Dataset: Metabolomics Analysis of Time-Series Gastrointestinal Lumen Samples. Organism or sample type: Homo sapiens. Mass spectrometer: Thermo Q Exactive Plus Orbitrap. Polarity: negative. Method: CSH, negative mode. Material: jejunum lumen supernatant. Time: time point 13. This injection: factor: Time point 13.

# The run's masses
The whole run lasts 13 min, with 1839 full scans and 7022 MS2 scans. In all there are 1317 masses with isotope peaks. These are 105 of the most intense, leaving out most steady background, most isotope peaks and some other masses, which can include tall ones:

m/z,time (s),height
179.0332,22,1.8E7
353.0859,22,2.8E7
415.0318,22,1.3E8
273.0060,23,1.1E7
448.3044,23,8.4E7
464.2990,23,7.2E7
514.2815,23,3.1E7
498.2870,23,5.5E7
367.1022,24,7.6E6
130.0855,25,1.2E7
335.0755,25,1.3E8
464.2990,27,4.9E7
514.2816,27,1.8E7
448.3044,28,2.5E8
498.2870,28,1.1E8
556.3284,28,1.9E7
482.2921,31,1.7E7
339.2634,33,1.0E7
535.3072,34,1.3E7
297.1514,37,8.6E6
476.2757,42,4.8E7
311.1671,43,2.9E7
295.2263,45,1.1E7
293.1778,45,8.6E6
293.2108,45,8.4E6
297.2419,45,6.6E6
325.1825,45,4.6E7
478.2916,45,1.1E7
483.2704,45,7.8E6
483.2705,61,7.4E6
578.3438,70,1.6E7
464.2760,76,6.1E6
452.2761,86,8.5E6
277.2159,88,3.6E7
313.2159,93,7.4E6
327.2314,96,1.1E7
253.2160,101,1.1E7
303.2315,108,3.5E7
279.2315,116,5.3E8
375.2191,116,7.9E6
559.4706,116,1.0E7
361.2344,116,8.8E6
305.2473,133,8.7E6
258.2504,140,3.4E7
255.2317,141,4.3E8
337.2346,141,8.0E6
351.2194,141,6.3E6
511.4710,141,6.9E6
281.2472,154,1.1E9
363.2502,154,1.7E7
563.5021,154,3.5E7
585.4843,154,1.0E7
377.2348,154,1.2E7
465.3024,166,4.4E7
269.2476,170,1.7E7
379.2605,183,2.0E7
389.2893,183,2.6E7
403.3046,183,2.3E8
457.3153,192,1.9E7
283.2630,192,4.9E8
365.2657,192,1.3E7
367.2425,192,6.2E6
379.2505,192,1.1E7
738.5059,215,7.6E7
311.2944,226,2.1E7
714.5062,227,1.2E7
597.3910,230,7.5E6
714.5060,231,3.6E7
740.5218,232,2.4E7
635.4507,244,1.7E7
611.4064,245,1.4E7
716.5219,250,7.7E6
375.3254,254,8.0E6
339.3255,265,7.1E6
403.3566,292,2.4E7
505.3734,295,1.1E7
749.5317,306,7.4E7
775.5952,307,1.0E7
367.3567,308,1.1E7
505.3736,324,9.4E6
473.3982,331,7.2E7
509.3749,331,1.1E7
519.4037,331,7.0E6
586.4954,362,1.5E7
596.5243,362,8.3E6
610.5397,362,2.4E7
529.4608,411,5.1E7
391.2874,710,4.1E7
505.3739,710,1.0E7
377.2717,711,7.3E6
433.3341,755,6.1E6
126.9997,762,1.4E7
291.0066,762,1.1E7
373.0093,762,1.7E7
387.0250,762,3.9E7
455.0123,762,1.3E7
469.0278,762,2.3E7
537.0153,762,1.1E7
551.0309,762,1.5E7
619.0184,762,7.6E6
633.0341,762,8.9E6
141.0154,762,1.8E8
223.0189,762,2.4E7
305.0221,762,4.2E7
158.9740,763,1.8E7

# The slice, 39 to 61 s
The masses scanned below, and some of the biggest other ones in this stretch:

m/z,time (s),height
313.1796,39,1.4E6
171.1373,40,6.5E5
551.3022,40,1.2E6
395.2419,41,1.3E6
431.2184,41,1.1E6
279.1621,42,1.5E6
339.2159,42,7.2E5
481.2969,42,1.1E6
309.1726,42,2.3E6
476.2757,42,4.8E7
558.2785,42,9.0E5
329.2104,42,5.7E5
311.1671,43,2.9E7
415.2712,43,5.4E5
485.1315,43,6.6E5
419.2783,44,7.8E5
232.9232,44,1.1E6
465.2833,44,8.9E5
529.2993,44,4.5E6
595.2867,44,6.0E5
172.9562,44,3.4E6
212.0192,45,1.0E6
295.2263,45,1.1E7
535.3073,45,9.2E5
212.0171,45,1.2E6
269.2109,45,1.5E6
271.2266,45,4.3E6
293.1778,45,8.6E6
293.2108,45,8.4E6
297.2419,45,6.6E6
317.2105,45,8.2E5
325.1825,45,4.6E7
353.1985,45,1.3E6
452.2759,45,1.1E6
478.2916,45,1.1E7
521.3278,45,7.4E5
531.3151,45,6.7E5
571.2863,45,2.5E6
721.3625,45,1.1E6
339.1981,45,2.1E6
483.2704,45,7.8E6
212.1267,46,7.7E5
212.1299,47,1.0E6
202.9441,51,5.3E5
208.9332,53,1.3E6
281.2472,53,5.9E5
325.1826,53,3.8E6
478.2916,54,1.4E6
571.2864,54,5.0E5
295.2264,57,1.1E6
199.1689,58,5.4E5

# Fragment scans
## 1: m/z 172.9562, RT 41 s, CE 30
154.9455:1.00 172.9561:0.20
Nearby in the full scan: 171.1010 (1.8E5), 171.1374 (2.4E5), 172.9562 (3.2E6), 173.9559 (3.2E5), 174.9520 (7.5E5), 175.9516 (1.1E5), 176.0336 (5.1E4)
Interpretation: Precursor loses H2O to 154.9455. Ion formula probably C7H3Cl2O-. Possibly formed in the source.

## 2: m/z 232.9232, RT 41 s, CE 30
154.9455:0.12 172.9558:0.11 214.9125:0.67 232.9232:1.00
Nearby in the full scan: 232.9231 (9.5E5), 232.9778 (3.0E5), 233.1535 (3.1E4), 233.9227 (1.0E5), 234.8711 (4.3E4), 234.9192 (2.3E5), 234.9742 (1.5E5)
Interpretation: Reads as inorganic or metal-containing ion.

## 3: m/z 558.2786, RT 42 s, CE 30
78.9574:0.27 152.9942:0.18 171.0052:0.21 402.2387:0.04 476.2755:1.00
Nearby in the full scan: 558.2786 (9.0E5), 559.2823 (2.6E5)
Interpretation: Candidate ion formulas, none certain: C27H45NO9P-, score 0.28.

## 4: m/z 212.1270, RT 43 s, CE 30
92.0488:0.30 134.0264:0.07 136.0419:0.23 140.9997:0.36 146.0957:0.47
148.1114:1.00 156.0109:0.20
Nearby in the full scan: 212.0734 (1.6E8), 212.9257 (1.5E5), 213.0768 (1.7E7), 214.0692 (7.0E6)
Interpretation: Precursor loses CH2O2 + H2O to 148.1114. The spectrum may be mixed.

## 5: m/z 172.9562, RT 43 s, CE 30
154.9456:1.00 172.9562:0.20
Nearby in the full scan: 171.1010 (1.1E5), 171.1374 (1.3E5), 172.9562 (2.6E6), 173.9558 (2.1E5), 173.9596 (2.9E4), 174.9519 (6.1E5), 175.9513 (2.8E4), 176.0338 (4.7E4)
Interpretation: Precursor loses H2O to 154.9456. Ion formula probably C7H3Cl2O-. Possibly formed in the source.

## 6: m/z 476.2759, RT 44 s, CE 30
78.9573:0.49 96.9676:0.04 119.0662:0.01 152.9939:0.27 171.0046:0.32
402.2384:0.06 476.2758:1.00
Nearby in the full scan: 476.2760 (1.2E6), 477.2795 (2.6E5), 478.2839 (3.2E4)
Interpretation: The ion is C23H43NO7P-.

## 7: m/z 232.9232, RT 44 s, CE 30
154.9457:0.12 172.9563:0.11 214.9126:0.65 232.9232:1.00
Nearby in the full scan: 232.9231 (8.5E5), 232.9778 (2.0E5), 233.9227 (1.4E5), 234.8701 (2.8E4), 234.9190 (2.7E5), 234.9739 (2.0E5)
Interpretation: Reads as inorganic or metal-containing ion.

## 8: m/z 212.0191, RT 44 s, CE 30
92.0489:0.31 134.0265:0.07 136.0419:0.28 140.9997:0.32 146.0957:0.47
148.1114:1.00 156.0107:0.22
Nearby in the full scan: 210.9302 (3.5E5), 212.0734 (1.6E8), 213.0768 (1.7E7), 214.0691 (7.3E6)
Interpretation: No confident match or formula. The spectrum may be mixed.

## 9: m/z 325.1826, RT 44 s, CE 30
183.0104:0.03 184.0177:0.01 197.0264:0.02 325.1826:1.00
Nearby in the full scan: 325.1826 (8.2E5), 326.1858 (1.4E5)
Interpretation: [M-H]- of C18H30O3S; a weak lead is 4-dodecan-6-ylbenzenesulfonic acid, CCCCCCC(CCCCC)c1ccc(S(=O)(=O)O)cc1 or something close to it.

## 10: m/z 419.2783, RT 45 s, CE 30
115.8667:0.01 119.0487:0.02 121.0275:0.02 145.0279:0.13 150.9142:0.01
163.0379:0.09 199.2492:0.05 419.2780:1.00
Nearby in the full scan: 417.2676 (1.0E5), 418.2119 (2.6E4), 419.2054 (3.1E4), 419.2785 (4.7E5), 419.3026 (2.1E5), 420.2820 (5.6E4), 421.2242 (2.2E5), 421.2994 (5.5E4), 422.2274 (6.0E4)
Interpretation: Ion C25H39O5-, likely [M-H]- of C25H40O5; structure open.
Chance of each structure for C25H40O5 [M-H]-: O=C(C=Cc1ccc(O)cc1)OC(CCCCCCO)CCCCCCCCCO, p=0.18; something else, p=0.82

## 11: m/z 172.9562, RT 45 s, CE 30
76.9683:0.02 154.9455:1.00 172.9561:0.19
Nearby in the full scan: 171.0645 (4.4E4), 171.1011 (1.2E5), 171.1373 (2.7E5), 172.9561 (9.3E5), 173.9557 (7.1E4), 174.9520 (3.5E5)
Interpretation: Precursor loses H2O to 154.9455. Ion formula probably C7H3Cl2O-. Possibly formed in the source.

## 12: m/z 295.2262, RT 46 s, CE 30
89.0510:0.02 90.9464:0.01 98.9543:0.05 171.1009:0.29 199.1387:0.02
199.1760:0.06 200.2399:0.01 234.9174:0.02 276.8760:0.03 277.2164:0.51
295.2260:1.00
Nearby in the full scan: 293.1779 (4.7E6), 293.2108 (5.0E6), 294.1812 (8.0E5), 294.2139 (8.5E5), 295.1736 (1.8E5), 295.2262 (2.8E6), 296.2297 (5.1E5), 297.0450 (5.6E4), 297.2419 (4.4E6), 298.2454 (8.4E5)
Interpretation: Fragment formulas: 277.2164 C18H29O2-, 171.1009 C9H15O3-. Ion C18H31O3-, likely [M-H]- of C18H32O3; structure open. Likely class: Fatty Acyls.

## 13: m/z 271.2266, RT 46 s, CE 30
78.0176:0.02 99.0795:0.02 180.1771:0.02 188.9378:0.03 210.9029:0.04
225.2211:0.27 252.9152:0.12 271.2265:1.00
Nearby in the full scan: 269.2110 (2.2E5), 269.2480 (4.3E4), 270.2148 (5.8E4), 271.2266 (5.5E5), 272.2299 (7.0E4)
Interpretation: The ion is C16H31O3-.

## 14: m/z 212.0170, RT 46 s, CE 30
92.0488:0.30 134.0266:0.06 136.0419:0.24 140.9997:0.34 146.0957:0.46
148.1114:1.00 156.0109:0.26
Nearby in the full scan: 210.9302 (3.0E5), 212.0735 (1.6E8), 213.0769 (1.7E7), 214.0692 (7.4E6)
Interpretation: No confident match or formula. The spectrum may be mixed.

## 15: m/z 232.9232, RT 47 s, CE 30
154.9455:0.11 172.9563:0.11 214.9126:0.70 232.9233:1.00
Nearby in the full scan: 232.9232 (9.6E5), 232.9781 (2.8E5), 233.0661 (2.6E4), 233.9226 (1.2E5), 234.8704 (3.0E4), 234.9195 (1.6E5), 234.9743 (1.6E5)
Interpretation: Reads as inorganic or metal-containing ion.

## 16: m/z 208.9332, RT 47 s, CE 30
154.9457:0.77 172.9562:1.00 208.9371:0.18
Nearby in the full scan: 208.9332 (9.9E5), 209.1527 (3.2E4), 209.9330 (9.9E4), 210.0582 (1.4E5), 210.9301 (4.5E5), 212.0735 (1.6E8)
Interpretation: Precursor loses HCl to 172.9562. Ion C7H4Cl3O-, likely [M-H]- of C7H5Cl3O; structure open. A better scan would help confirm this.

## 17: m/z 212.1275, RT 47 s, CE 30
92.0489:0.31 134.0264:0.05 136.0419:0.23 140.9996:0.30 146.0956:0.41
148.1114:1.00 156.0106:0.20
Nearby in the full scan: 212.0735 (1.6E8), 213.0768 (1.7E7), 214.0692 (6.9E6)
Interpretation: Precursor loses CH2O2 + H2O to 148.1114. The spectrum may be mixed.

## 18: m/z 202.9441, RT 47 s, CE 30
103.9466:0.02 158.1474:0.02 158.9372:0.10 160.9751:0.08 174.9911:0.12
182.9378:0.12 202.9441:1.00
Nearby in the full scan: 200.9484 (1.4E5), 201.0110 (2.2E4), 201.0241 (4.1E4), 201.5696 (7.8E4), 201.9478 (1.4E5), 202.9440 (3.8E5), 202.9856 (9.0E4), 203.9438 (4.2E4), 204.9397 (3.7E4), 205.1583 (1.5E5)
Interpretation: Reads as inorganic or metal-containing ion.

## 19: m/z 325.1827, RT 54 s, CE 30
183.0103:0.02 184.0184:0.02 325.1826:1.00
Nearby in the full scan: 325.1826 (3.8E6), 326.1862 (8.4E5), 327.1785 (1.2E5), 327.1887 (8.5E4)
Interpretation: [M-H]- of C18H30O3S; a weak lead is 4-dodecan-2-ylbenzenesulfonic acid, CCCCCCCCCCC(C)c1ccc(S(=O)(=O)O)cc1 or something close to it.
Chance of each structure for C18H30O3S [M-H]-: 4-dodecan-2-ylbenzenesulfonic acid, CCCCCCCCCCC(C)c1ccc(S(=O)(=O)O)cc1, p=0.38; 4-dodecan-3-ylbenzenesulfonic acid, CCCCCCCCCC(CC)c1ccc(S(=O)(=O)O)cc1, p=0.10; something else, p=0.52

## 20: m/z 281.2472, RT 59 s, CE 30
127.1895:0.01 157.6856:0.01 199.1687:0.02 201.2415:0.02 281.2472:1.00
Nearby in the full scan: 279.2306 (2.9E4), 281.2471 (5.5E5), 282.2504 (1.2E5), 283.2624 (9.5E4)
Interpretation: The ion is C18H33O2-. A better scan would help confirm this.

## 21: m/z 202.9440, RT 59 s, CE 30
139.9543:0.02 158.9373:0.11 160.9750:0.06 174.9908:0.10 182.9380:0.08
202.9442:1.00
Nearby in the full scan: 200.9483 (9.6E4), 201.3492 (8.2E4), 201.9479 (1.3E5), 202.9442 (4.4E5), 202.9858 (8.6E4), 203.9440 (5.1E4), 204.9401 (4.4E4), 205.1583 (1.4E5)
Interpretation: Reads as inorganic or metal-containing ion.

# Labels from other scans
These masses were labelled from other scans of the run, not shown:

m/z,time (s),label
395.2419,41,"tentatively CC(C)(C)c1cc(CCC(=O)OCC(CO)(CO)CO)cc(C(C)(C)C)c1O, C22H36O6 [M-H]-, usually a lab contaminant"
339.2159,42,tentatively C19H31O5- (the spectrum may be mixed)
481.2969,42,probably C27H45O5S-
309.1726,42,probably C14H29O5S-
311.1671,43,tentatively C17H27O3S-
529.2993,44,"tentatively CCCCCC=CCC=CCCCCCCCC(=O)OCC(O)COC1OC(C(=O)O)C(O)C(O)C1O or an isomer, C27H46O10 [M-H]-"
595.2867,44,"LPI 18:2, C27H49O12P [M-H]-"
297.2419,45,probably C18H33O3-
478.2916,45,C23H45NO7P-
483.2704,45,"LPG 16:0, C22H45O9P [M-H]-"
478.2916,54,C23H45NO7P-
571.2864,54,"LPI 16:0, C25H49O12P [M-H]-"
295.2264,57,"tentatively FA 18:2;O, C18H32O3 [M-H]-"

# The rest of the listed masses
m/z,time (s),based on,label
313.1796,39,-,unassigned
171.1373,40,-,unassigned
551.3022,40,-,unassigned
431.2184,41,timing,"probably [M+Cl]- of the molecule that gives 395.2419 (C22H36O6), usually a lab contaminant"
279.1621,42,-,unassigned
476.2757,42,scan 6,C23H43NO7P-
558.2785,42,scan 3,unassigned
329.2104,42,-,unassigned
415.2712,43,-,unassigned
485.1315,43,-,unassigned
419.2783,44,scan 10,probably C25H40O5 [M-H]-
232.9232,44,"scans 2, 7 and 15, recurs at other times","probably an inorganic or metal-containing ion (perhaps background, or a peak's tail)"
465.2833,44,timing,probably [M+HCOO]- of the molecule that gives 419.2783 (C25H40O5)
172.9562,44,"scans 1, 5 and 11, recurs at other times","tentatively C7H3Cl2O- (perhaps background, or a peak's tail)"
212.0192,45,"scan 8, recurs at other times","unassigned (perhaps background, or a peak's tail)"
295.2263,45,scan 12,probably C18H32O3 [M-H]-
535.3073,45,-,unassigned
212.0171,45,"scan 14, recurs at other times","unassigned (perhaps background, or a peak's tail)"
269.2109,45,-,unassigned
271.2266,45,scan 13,C16H31O3-
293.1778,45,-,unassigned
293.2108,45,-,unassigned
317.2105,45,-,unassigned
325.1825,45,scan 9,"tentatively 4-dodecan-6-ylbenzenesulfonic acid or an isomer, C18H30O3S [M-H]-, usually a lab contaminant"
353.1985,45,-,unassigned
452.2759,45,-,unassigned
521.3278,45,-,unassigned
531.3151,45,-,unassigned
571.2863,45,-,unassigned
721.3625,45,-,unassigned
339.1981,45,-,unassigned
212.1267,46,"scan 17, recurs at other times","unassigned (perhaps background, or a peak's tail)"
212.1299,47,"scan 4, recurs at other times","unassigned (perhaps background, or a peak's tail)"
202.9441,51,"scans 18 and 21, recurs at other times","probably an inorganic or metal-containing ion (perhaps background, or a peak's tail)"
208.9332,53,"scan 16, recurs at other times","probably C7H5Cl3O [M-H]- (perhaps background, or a peak's tail)"
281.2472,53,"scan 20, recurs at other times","probably C18H33O2- (perhaps background, or a peak's tail)"
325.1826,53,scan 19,"tentatively 4-dodecan-2-ylbenzenesulfonic acid or an isomer, C18H30O3S [M-H]-, usually a lab contaminant"
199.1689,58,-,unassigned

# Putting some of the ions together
- At 41 s, 2 masses probably come from one molecule, tentatively CC(C)(C)c1cc(CCC(=O)OCC(CO)(CO)CO)cc(C(C)(C)C)c1O (C22H36O6), usually a lab contaminant: 395.2419 [M-H]- and 431.2184 [M+Cl]-.
- At 44 s, 2 masses probably come from one molecule, C25H40O5: 419.2783 [M-H]- and 465.2833 [M+HCOO]-.